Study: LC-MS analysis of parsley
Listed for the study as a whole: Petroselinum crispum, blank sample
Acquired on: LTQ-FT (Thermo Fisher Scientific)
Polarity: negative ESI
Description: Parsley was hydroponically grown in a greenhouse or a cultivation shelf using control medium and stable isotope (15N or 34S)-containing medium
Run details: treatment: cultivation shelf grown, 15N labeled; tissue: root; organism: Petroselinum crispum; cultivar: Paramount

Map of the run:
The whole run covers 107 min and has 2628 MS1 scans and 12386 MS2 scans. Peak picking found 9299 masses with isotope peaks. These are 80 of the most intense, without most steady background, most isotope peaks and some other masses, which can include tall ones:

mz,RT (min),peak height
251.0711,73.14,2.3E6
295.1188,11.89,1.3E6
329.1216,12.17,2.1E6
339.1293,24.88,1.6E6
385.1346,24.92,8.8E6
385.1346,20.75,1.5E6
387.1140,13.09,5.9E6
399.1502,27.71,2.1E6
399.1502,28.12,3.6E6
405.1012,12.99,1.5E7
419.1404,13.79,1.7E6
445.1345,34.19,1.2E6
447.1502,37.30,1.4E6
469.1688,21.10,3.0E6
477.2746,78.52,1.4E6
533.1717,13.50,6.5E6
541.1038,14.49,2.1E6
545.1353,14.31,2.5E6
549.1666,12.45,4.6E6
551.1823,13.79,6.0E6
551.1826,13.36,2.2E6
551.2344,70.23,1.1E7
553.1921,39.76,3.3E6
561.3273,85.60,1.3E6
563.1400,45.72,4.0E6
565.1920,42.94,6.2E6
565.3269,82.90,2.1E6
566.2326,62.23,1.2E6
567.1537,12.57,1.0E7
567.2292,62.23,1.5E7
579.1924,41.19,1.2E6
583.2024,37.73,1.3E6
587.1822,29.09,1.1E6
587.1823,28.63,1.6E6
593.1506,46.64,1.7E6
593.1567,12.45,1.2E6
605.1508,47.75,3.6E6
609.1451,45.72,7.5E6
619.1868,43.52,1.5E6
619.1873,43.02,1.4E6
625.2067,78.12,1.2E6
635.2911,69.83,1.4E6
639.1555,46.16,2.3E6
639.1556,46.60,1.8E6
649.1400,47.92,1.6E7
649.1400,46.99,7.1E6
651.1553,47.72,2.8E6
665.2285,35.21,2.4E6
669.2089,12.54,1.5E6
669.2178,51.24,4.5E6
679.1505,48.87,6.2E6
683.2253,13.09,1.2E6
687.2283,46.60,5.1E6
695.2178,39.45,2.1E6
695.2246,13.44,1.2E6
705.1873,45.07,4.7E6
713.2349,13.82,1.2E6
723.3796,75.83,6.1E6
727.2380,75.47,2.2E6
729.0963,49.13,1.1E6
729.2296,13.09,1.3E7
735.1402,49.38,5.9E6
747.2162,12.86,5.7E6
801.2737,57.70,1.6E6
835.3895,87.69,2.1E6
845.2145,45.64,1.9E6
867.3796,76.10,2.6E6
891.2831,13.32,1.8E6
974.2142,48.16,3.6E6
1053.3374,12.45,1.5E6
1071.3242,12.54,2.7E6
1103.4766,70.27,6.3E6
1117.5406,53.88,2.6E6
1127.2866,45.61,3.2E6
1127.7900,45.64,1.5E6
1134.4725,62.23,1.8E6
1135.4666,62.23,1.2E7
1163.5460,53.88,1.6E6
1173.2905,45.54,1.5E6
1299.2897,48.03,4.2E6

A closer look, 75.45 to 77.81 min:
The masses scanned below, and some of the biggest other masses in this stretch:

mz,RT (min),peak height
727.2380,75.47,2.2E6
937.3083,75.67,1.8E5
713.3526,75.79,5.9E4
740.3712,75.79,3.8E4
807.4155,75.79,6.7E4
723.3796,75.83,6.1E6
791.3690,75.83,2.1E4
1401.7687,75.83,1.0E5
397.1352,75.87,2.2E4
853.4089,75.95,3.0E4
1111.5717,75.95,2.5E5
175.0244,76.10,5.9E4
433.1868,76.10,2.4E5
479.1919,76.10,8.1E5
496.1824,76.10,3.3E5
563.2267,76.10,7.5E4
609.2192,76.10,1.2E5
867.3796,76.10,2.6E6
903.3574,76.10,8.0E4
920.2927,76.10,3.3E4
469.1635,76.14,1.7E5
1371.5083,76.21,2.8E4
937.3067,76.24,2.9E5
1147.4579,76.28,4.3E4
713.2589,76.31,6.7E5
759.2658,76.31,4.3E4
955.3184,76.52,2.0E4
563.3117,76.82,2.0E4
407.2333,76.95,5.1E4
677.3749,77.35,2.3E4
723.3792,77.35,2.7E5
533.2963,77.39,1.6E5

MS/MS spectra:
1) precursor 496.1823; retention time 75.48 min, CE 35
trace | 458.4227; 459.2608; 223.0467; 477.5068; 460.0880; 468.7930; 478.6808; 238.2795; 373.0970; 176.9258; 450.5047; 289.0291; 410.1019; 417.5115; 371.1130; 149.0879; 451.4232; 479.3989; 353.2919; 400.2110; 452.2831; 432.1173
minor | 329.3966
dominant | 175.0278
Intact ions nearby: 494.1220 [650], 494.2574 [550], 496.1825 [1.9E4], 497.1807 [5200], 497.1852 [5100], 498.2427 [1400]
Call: Tentative formulas, best first: C23H30NO11- 0.47. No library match.

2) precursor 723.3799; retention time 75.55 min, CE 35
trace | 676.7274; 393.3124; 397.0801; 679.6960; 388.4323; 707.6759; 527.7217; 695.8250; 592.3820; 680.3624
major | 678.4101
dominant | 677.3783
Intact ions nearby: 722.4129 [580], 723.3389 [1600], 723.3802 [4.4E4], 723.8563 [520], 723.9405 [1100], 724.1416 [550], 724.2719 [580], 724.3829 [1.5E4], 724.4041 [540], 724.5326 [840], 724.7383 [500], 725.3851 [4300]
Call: Tentative composition C34H59O16-. Confidence 0.55.
Peaks: 677.3783 C33H57O14- (CH2O2 lost)

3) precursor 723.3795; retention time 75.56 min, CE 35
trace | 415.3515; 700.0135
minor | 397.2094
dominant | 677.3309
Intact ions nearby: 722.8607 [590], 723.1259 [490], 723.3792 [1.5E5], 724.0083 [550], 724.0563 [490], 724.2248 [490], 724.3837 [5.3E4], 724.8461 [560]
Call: Tentative formulas, best first: C42H54F3N2O3S- 0.08. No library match.

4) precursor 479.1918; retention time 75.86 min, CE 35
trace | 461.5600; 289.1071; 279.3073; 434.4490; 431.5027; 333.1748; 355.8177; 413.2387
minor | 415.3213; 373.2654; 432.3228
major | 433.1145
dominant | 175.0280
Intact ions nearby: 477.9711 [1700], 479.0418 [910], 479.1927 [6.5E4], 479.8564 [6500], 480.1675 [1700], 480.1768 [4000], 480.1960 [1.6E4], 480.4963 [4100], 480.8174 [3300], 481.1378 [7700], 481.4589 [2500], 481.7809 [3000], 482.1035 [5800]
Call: Tentative composition C24H31O10-. Much of the strong signal is not assigned to this ion.

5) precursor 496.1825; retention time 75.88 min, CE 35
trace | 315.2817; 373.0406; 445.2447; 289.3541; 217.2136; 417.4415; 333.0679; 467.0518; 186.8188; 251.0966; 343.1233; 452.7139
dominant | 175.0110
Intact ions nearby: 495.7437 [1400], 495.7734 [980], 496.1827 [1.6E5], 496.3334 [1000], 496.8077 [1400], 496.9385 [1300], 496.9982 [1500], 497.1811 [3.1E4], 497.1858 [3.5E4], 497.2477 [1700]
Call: Comes out with scan 4, and the two masses fit one molecule, C23H30O8, as [M+HCOO]- there and [M+NO3]- here. Going by this scan only: No formula scored well. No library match.

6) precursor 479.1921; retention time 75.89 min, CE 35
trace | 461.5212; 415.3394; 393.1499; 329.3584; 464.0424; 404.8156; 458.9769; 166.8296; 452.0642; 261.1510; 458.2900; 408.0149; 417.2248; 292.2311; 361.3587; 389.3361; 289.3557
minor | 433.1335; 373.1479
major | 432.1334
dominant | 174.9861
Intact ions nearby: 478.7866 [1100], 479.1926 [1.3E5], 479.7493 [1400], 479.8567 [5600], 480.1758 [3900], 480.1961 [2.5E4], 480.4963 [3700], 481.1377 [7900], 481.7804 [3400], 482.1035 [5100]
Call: Tentative formulas, best first: C23H29F2N4O3S- 0.11. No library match.

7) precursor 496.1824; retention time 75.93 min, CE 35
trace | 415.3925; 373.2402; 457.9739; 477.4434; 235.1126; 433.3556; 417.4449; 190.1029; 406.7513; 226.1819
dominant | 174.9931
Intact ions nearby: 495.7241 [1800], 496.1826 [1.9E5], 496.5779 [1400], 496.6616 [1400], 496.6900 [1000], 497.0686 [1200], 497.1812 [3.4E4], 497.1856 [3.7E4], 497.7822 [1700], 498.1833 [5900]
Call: Appears at about the same time as scan 4, and together they fit one molecule, C23H30O8, as [M+HCOO]- there and [M+NO3]- here. From this scan alone: No formula scored well. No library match.

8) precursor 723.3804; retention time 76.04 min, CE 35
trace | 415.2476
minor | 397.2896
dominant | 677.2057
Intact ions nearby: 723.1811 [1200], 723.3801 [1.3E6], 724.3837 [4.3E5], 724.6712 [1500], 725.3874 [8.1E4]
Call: Tentative composition C34H59O16-. Much of the strong signal is not assigned to this ion.

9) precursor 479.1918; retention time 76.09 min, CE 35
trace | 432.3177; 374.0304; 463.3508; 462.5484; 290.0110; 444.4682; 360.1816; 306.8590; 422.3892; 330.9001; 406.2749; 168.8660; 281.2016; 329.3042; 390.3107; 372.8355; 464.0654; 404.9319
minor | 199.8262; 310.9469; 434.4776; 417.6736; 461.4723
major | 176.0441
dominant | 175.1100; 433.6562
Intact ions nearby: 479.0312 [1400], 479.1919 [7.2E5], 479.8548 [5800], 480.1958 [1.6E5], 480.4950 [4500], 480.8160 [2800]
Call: Tentative composition C24H31O10-. Much of the strong signal is not assigned to this ion.

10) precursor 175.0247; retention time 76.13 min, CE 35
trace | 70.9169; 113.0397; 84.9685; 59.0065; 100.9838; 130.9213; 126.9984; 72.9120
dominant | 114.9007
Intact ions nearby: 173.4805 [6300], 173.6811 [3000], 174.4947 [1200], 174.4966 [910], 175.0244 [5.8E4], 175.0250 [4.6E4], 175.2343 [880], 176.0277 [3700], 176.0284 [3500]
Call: Tentative composition C6H7O6-. Much of the strong signal is not assigned to this ion. The spectrum may be mixed.

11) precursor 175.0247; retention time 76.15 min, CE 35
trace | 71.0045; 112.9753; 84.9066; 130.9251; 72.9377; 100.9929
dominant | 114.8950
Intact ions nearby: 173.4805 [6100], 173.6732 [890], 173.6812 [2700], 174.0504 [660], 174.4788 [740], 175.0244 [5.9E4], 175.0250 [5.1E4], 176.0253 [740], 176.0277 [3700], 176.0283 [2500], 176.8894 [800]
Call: Tentative composition C6H7O6-. Much of the strong signal is not assigned to this ion. The spectrum may be mixed.

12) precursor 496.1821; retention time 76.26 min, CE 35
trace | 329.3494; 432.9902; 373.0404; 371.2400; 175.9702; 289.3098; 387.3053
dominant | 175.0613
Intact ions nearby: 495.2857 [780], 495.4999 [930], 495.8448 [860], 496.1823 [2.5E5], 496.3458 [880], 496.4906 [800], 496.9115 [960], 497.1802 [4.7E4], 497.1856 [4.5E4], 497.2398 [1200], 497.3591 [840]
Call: This mass peaks at the same time as that of scan 4, and together they fit one molecule, C23H30O8, as [M+HCOO]- there and [M+NO3]- here. From this scan alone: Tentative formulas, best first: C23H30NO11- 0.50. If right, neutral C23H31NO11, [M-H]-. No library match.

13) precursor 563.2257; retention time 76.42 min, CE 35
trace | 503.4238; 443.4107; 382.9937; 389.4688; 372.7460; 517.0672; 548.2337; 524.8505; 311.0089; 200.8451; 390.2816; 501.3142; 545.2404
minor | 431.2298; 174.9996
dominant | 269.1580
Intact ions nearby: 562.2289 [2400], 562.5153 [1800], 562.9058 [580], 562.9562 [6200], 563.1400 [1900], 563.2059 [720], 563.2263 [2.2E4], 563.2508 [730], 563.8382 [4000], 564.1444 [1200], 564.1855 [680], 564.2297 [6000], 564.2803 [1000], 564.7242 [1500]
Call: Tentative formulas, best first: C28H39N2O6S2- 0.08. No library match.

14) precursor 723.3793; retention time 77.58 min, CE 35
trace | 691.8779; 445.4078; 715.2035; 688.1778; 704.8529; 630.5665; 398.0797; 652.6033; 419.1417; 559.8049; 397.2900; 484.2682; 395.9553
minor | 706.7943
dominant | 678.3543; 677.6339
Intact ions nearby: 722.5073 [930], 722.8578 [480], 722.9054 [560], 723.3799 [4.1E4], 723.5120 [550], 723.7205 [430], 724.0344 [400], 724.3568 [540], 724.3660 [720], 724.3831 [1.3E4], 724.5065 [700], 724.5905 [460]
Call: Tentative composition C34H59O16-. This scan alone may not settle the call. Much of the strong signal is not assigned to this ion.

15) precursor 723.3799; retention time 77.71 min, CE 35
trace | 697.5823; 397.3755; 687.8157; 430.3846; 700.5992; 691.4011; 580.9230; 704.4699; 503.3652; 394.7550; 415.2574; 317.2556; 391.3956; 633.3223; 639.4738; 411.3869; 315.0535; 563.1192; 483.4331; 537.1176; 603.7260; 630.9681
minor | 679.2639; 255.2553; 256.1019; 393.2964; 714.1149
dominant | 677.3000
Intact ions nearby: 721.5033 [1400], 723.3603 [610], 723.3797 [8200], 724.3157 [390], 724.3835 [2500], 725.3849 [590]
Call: Tentative composition C34H59O16-. This scan alone may not settle the call. Much of the strong signal is not assigned to this ion.

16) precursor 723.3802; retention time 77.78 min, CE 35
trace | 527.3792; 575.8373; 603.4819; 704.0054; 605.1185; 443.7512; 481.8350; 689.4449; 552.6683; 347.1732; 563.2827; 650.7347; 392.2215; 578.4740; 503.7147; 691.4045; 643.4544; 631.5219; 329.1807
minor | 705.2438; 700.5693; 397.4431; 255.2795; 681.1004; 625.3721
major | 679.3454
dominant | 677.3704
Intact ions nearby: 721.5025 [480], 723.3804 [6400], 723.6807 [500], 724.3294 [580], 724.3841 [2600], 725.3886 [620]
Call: Tentative composition C34H59O16-. Much of the strong signal is not assigned to this ion.

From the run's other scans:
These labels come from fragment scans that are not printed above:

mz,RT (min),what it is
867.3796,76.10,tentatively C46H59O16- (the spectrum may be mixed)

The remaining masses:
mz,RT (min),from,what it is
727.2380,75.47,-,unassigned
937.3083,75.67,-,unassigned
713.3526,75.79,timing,probably [M+Cl]- of the molecule that gives 723.3796 (tentatively C33H58O14)
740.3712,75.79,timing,probably [M+NO3]- of the molecule that gives 723.3796 (tentatively C33H58O14)
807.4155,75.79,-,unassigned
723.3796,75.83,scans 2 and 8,"tentatively C34H59O16-, which with 713.3526, 740.3712 and 791.3690 fits [M+HCOO]- of C33H58O14"
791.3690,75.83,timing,probably [M+HCOO+HCOONa]- of the molecule that gives 723.3796 (tentatively C33H58O14)
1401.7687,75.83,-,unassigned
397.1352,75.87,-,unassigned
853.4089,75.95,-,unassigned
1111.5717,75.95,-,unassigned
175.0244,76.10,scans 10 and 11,tentatively C6H7O6- (the spectrum may be mixed)
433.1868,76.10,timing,probably [M-H]- of the molecule that gives 479.1919 (tentatively C23H30O8)
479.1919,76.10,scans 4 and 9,"tentatively C24H31O10- (the spectrum may be mixed), which with 433.1868, 469.1635 and 496.1824 fits [M+HCOO]- of C23H30O8"
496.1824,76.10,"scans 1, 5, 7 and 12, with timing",probably [M+NO3]- of the molecule that gives 479.1919 (tentatively C23H30O8)
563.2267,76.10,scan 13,unassigned
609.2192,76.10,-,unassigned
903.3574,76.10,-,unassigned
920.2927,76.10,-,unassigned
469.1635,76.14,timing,probably [M+Cl]- of the molecule that gives 479.1919 (tentatively C23H30O8)
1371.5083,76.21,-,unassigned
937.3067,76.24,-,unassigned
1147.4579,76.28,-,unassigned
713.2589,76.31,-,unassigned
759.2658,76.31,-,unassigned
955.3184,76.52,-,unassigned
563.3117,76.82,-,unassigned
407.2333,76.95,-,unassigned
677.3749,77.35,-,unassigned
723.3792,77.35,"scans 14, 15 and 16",tentatively C34H59O16- (the spectrum may be mixed)
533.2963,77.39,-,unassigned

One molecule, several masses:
- At 75.83 min, 4 masses probably come from one molecule, C33H58O14: 723.3796 [M+HCOO]-, 713.3526 [M+Cl]-, 740.3712 [M+NO3]- and 791.3690 [M+HCOO+HCOONa]-.
- At 76.10 min, 4 masses probably come from one molecule, C23H30O8: 479.1919 [M+HCOO]-, 433.1868 [M-H]-, 469.1635 [M+Cl]- and 496.1824 [M+NO3]-.